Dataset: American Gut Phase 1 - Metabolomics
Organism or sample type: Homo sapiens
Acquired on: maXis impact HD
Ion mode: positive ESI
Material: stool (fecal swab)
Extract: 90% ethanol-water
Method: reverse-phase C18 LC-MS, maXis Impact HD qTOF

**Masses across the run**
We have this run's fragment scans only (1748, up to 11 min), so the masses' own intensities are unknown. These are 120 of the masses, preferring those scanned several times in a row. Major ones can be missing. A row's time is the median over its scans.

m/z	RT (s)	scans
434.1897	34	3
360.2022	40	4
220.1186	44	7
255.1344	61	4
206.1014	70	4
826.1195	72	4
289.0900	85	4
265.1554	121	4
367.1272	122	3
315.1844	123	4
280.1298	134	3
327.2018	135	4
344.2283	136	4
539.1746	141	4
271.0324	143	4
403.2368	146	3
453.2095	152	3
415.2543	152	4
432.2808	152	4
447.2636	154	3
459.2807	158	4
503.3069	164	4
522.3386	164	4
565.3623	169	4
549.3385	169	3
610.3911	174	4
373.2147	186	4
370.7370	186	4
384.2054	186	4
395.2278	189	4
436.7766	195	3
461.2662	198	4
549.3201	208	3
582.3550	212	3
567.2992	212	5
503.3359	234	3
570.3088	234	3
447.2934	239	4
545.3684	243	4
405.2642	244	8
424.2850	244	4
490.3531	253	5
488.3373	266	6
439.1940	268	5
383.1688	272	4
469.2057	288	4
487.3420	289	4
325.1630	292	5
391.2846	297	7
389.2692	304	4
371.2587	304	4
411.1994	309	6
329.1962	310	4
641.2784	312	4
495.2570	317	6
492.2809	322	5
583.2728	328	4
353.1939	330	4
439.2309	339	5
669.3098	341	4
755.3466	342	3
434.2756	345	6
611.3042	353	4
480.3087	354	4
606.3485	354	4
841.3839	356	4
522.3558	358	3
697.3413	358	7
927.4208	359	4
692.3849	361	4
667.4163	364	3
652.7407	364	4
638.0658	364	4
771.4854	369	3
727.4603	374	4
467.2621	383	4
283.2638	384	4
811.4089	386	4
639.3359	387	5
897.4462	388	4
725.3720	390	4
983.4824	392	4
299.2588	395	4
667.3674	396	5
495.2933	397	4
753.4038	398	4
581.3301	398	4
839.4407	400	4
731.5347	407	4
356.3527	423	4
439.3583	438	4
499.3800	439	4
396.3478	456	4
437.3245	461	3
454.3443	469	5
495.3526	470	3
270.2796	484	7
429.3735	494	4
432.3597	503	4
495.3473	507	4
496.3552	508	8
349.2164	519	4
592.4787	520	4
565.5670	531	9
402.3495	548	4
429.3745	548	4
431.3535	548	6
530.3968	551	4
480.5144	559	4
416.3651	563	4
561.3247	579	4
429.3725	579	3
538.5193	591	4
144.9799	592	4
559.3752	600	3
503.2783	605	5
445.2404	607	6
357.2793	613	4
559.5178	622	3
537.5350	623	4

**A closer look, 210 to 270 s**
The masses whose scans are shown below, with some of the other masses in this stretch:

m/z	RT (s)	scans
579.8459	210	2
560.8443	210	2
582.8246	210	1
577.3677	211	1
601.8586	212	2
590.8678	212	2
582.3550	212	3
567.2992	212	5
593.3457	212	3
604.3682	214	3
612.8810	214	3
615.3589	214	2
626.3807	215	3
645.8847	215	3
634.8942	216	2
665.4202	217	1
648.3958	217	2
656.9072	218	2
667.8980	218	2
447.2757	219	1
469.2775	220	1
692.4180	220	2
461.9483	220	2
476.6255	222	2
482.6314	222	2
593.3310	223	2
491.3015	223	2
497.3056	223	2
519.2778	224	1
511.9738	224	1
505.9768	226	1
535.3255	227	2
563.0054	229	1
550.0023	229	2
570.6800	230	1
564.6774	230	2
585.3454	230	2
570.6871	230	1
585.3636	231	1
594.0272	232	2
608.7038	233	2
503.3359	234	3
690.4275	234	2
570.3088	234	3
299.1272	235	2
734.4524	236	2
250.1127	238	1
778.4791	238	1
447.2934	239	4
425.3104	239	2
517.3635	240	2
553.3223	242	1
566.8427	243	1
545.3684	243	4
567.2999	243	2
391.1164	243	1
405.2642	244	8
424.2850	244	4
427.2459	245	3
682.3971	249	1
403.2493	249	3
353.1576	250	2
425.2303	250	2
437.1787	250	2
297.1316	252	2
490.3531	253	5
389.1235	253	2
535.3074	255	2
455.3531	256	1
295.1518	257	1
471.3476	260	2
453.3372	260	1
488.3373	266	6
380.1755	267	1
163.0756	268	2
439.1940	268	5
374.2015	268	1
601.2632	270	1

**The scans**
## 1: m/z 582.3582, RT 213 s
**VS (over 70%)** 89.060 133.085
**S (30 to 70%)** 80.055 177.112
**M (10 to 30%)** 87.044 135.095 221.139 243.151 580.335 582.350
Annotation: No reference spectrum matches. No confident formula. Small ions: 89.060 C4H9O2+, 87.044 C4H7O2+. Often a marker: 89.060 (polyethylene glycol unit); isomers are possible.

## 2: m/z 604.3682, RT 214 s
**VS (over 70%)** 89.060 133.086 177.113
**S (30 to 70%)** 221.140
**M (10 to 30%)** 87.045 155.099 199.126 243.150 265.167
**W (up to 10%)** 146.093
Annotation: Tentative composition C30H54NO11+. A better scan would help confirm this. Confidence 0.83.
Assigned peaks: m/z 221.140 C10H21O5+; m/z 177.113 C8H17O4+; m/z 133.086 C6H13O3+; m/z 89.060 C4H9O2+; m/z 87.045 C4H7O2+

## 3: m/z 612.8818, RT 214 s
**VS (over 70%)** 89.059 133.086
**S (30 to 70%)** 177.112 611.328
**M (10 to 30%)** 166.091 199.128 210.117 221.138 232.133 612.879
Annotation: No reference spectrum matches. No confident formula.

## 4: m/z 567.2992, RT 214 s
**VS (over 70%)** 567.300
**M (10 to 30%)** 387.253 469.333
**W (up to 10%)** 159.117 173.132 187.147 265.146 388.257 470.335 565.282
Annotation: Tentative composition C30H47O8S+. A better scan would help confirm this. Confidence 0.80.
Possible structures for C30H46O8S [M+H]+ (probability): 10% CC1(C(=O)O)CC(O)C2(C)CCC3(C)C(=CC(=O)C4C5(C)CCC(OS(=O)(=O)O)C(C)(C)C5CCC43C)C2C1; 7% CC1(C(=O)O)CCC2(C)C(O)CC3(C)C(=CC(=O)C4C5(C)CCC(OS(=O)(=O)O)C(C)(C)C5CCC43C)C2C1; 5% CC(=O)OC1CC2C(CCC3CC(OS(C)(=O)=O)CCC32C)C2CC3OC4(OCC(C)CC4=O)C(C)C3C12C; 78% none of these
Assigned peaks: m/z 567.300 C30H47O8S+ (precursor); m/z 469.333 C30H45O4+ (loss of H2O4S); m/z 387.253 C24H35O4+; m/z 173.132 C13H17+; m/z 159.117 C12H15+

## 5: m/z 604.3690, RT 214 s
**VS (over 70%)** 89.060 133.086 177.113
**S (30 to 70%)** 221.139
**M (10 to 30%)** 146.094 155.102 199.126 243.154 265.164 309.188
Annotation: Tentative composition C30H54NO11+. A better scan would help confirm this. Confidence 0.85.
Assigned peaks: m/z 265.164 C12H25O6+; m/z 221.139 C10H21O5+; m/z 177.113 C8H17O4+; m/z 133.086 C6H13O3+; m/z 89.060 C4H9O2+

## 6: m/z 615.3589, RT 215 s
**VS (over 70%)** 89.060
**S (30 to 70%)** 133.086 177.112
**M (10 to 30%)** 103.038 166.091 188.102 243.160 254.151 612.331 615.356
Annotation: Tentative composition C28H55O14+. This ion alone may not settle the call. Confidence 0.60.
Assigned peaks: m/z 615.356 C28H55O14+ (precursor); m/z 254.151 C14H22O4+•; m/z 243.160 C13H23O4+; m/z 177.112 C8H17O4+; m/z 133.086 C6H13O3+; m/z 103.038 C4H7O3+; m/z 89.060 C4H9O2+

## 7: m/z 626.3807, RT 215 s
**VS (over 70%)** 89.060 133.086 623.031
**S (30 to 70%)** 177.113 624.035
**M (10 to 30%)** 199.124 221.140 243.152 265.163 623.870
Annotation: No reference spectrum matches. No confident formula. Small ions: 133.086 C6H13O3+, 89.060 C4H9O2+. Often a marker: 133.086 (polyethylene glycol unit), 89.060 (polyethylene glycol unit); isomers are possible.

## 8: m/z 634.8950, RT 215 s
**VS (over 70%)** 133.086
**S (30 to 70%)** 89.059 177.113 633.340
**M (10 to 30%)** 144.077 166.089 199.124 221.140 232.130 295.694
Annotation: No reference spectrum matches. No confident formula. Small ions: 144.077 C5H10N3O2+, 133.086 C6H13O3+. Often a marker: 133.086 (polyethylene glycol unit); isomers are possible.

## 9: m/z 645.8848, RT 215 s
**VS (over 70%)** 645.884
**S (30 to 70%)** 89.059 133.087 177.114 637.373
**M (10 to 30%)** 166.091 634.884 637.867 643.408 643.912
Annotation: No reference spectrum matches. No confident formula. Small ions: 133.087 C6H13O3+. Often a marker: 133.087 (polyethylene glycol unit); isomers are possible.

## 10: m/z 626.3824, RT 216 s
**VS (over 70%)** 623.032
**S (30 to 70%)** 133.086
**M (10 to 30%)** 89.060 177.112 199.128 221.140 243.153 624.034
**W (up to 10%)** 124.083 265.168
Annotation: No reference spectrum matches. No confident formula. Small ions: 133.086 C6H13O3+, 89.060 C4H9O2+. Often a marker: 133.086 (polyethylene glycol unit), 89.060 (polyethylene glycol unit); isomers are possible.

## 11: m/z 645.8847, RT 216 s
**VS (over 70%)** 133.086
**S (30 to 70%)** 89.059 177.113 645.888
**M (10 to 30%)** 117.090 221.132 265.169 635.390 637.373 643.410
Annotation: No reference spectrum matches. No confident formula. Small ions: 133.086 C6H13O3+. Often a marker: 133.086 (polyethylene glycol unit); isomers are possible.

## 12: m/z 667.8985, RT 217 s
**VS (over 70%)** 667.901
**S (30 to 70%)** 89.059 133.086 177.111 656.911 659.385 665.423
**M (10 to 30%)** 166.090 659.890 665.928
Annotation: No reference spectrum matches. No confident formula. Small ions: 133.086 C6H13O3+. Often a marker: 133.086 (polyethylene glycol unit); isomers are possible.

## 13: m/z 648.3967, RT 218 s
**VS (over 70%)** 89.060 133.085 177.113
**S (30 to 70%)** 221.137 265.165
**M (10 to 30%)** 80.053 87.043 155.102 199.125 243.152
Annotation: Tentative composition C32H58NO12+. A better scan would help confirm this.

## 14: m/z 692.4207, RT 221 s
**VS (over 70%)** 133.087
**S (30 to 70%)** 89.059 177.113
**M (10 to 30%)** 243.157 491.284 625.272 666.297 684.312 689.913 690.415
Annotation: Tentative composition C34H62NO13+. A better scan would help confirm this. Confidence 0.80.
Assigned peaks: m/z 491.284 C24H43O10+; m/z 177.113 C8H17O4+; m/z 133.087 C6H13O3+; m/z 89.059 C4H9O2+

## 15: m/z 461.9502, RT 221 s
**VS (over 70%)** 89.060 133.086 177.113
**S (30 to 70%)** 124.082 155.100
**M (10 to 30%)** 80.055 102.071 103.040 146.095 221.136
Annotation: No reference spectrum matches. No confident formula. Small ions: 133.086 C6H13O3+, 89.060 C4H9O2+. Often a marker: 133.086 (polyethylene glycol unit), 89.060 (polyethylene glycol unit); isomers are possible.

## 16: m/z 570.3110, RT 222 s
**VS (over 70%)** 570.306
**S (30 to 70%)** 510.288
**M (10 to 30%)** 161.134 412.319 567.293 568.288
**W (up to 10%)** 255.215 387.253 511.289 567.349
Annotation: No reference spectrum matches. No confident formula.

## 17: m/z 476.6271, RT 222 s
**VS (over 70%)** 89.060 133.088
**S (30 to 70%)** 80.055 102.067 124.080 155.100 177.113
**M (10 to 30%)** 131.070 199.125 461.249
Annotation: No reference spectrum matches. No confident formula. Small ions: 131.070 C6H11O3+.

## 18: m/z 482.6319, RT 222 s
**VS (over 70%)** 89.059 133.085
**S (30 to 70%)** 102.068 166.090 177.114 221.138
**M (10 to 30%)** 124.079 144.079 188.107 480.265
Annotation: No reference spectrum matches. No confident formula. Small ions: 89.059 C4H9O2+. Often a marker: 89.059 (polyethylene glycol unit); isomers are possible.

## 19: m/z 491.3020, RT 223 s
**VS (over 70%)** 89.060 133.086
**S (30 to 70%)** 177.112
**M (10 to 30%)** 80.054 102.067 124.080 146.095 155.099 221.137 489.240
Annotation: Tentative composition C28H43O7+. This ion alone may not settle the call. Confidence 0.54.

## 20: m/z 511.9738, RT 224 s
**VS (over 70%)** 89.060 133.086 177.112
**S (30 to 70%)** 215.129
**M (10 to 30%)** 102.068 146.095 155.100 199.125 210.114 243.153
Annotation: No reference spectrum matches. No confident formula. Small ions: 133.086 C6H13O3+, 89.060 C4H9O2+. Often a marker: 133.086 (polyethylene glycol unit), 89.060 (polyethylene glycol unit); isomers are possible.

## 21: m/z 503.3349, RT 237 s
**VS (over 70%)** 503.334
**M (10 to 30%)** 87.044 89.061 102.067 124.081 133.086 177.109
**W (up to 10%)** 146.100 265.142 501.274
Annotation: Tentative composition C28H48NaO6+. Confidence 0.70.
Assigned peaks: m/z 503.334 C28H48NaO6+ (precursor); m/z 265.142 C13H22NaO4+; m/z 87.044 C4H7O2+

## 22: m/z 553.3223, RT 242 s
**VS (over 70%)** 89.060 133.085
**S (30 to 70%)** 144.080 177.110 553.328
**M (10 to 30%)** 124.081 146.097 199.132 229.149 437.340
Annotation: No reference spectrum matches. No confident formula. Small ions: 146.097 C10H12N+, 89.060 C4H9O2+. Often a marker: 89.060 (polyethylene glycol unit); isomers are possible.

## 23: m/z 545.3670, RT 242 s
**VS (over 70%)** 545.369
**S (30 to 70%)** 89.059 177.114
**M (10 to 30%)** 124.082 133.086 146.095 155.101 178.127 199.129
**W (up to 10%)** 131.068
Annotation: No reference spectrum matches. No confident formula. Small ions: 133.086 C6H13O3+. Often a marker: 133.086 (polyethylene glycol unit); isomers are possible.

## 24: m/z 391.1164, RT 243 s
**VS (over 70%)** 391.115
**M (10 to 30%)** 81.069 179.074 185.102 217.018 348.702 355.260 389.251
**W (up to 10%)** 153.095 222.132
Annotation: Composition C21H20NaO6+; not identified further. This ion alone may not settle the call.

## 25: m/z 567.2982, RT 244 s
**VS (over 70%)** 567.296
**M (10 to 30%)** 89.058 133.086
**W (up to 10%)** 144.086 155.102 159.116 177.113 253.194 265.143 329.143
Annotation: Tentative composition C28H48NaO8S+. A better scan would help confirm this.

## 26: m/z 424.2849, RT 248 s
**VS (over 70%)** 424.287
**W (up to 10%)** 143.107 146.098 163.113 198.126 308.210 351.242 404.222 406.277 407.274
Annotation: Tentative composition C27H38NO3+.

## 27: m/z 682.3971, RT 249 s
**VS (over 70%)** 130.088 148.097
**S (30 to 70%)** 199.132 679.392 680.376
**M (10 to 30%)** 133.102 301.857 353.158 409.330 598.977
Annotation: Tentative composition C30H61NNaO14+. This ion alone may not settle the call.

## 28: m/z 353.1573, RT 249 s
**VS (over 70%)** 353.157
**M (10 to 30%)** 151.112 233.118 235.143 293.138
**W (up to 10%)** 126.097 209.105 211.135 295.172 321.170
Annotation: Tentative composition C16H26NaO7+.

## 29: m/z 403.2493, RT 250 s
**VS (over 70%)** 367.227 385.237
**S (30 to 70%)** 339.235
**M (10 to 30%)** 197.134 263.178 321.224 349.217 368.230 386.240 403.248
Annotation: Likely Dehydrocholic acid, CC(CCC(=O)O)C1CCC2C3C(=O)CC4CC(=O)CCC4(C)C3CC(=O)C12C or a close isomer (C24H34O5, [M+H]+). A better scan would help confirm this. Confidence 0.75.
Possible structures for C24H34O5 [M+H]+ (probability): 40% Dehydrocholic acid, CC(CCC(=O)O)C1CCC2C3C(=O)CC4CC(=O)CCC4(C)C3CC(=O)C12C; 17% CC(CCC(=O)O)C1CCC2C3CC(=O)C4CC(=O)CCC4(C)C3CC(=O)C12C; 5% 3,12,15-Trioxo-5beta-cholan-24-oic Acid, CC(CCC(=O)O)C1CC(=O)C2C3CCC4CC(=O)CCC4(C)C3CC(=O)C12C; 4% 1,3,7-Trioxo-5beta-cholan-24-oic Acid, CC(CCC(=O)O)C1CCC2C3C(=O)CC4CC(=O)CC(=O)C4(C)C3CCC12C; 34% none of these
Assigned peaks: m/z 403.248 C24H35O5+ (precursor); m/z 385.237 C24H33O4+ (loss of H2O); m/z 367.227 C24H31O3+ (loss of 2 H2O); m/z 349.217 C24H29O2+ (loss of 3 H2O); m/z 197.134 C15H17+

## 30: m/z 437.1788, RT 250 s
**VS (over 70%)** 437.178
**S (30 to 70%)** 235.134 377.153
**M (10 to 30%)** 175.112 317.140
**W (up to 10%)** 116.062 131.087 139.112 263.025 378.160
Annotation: Composition C20H30NaO9+; not identified further.

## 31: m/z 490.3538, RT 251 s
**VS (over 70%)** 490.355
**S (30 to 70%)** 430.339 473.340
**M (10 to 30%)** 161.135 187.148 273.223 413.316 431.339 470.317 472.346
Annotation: Tentative composition C29H48NO5+.

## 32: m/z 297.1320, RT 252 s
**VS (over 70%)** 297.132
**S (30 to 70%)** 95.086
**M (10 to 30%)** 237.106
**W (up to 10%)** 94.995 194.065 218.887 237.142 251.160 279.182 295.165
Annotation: Composition C13H22NaO6+; not identified further. A better scan would help confirm this.

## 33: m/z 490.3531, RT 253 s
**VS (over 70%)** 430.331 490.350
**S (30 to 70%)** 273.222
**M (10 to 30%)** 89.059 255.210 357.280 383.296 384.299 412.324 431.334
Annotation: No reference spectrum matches. Ranked ion formulas (unconfirmed): C29H48NO5+ 0.94. Under C29H48NO5+: assigned product ions: 430.331 C27H44NO3+, 383.296 C26H39O2+, 357.280 C24H37O2+, 273.222 C19H29O+. Neutral losses: C2H4O2 to 430.331.

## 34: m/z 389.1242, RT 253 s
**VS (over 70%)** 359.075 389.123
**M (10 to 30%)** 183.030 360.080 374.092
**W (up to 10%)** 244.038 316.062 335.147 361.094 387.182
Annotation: Likely formula C20H20O8 ([M+H]+, ion C20H21O8+).

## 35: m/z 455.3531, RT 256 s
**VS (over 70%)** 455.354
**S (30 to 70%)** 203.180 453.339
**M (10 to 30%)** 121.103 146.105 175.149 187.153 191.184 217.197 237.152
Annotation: Composition C30H47O3+; not identified further.

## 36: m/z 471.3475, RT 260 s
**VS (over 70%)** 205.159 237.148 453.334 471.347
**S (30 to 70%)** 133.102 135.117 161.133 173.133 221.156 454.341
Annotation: Composition C30H47O4+; not identified further.

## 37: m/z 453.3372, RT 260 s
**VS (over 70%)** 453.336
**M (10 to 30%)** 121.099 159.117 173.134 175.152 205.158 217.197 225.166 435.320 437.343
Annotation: Composition C30H45O3+; not identified further.

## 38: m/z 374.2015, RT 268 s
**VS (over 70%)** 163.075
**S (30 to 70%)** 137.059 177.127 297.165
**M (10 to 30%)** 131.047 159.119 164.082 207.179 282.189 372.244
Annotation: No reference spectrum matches. No confident formula.

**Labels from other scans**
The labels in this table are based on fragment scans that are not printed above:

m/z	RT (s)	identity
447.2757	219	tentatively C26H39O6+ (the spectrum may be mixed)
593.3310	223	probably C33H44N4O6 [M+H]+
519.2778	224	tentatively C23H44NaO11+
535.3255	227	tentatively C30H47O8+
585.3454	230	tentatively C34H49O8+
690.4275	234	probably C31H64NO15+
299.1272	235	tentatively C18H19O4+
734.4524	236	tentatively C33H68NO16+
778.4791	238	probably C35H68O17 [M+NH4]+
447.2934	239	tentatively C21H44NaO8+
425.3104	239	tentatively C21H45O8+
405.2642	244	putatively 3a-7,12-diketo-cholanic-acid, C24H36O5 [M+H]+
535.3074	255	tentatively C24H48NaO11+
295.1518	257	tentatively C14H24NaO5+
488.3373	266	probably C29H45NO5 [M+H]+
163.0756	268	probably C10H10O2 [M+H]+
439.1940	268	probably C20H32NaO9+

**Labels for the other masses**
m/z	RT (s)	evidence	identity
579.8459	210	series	likely an ethoxylated polymer, in a series 44.026 Da apart in neutral mass
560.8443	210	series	likely an ethoxylated polymer, in a series 44.026 Da apart in neutral mass
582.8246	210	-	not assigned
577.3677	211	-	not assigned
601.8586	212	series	likely an ethoxylated polymer, in a series 44.026 Da apart in neutral mass
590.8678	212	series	likely an ethoxylated polymer, in a series 44.026 Da apart in neutral mass
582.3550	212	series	likely an ethoxylated polymer, in a series 44.026 Da apart in neutral mass
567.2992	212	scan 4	tentatively C30H47O8S+
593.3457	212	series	likely an ethoxylated polymer, in a series 44.026 Da apart in neutral mass
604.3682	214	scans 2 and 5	tentatively C30H54NO11+, in a PEG-type series, so probably a contaminant
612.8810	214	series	likely an ethoxylated polymer, in a series 44.026 Da apart in neutral mass
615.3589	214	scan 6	tentatively C28H55O14+, in a PEG-type series, so probably a contaminant
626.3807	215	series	likely an ethoxylated polymer, in a series 44.026 Da apart in neutral mass
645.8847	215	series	likely an ethoxylated polymer, in a series 44.026 Da apart in neutral mass
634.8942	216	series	likely an ethoxylated polymer, in a series 44.026 Da apart in neutral mass
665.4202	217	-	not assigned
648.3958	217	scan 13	tentatively C32H58NO12+, in a PEG-type series, so probably a contaminant
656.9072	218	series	likely an ethoxylated polymer, in a series 44.026 Da apart in neutral mass
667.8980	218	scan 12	not assigned
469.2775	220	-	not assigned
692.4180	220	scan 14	tentatively C34H62NO13+, in a PEG-type series, so probably a contaminant
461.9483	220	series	likely an ethoxylated polymer, in a series 44.026 Da apart in neutral mass
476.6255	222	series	likely an ethoxylated polymer, in a series 44.026 Da apart in neutral mass
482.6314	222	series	likely an ethoxylated polymer, in a series 44.026 Da apart in neutral mass
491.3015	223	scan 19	tentatively C28H43O7+, in a PEG-type series, so probably a contaminant
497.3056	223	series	likely an ethoxylated polymer, in a series 44.026 Da apart in neutral mass
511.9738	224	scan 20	not assigned
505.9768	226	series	likely an ethoxylated polymer, in a series 44.026 Da apart in neutral mass
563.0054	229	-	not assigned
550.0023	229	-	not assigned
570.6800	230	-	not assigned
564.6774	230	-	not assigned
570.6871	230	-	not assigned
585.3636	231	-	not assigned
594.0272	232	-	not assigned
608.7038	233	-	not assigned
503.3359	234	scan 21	tentatively C28H48NaO6+
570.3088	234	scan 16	not assigned
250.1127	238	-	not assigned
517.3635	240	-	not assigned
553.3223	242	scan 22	not assigned
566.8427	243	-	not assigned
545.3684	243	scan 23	not assigned
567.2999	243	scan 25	tentatively C28H48NaO8S+
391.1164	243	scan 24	probably C21H20NaO6+
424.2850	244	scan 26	tentatively C27H38NO3+
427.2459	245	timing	probably [M+Na]+ of the molecule that gives 405.2642 (putatively 3a-7,12-diketo-cholanic-acid)
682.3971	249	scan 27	tentatively C30H61NNaO14+
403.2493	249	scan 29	likely Dehydrocholic acid or an isomer, C24H34O5 [M+H]+
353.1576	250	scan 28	tentatively C16H26NaO7+
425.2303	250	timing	probably [M+Na]+ of the molecule that gives 403.2493 (likely Dehydrocholic acid or an isomer)
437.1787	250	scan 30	probably C20H30NaO9+
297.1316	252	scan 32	probably C13H22NaO6+
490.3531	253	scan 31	tentatively C29H48NO5+
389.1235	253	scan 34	probably C20H20O8 [M+H]+
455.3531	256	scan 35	probably C30H47O3+
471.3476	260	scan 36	probably C30H47O4+
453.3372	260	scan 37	probably C30H45O3+
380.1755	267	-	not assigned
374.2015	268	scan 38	not assigned
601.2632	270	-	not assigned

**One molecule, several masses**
- At 244 s, 2 masses probably come from one molecule, putatively 3a-7,12-diketo-cholanic-acid (C24H36O5): 405.2642 [M+H]+ and 427.2459 [M+Na]+.
- At 249 s, 2 masses probably come from one molecule, likely Dehydrocholic acid or an isomer (C24H34O5): 403.2493 [M+H]+ and 425.2303 [M+Na]+.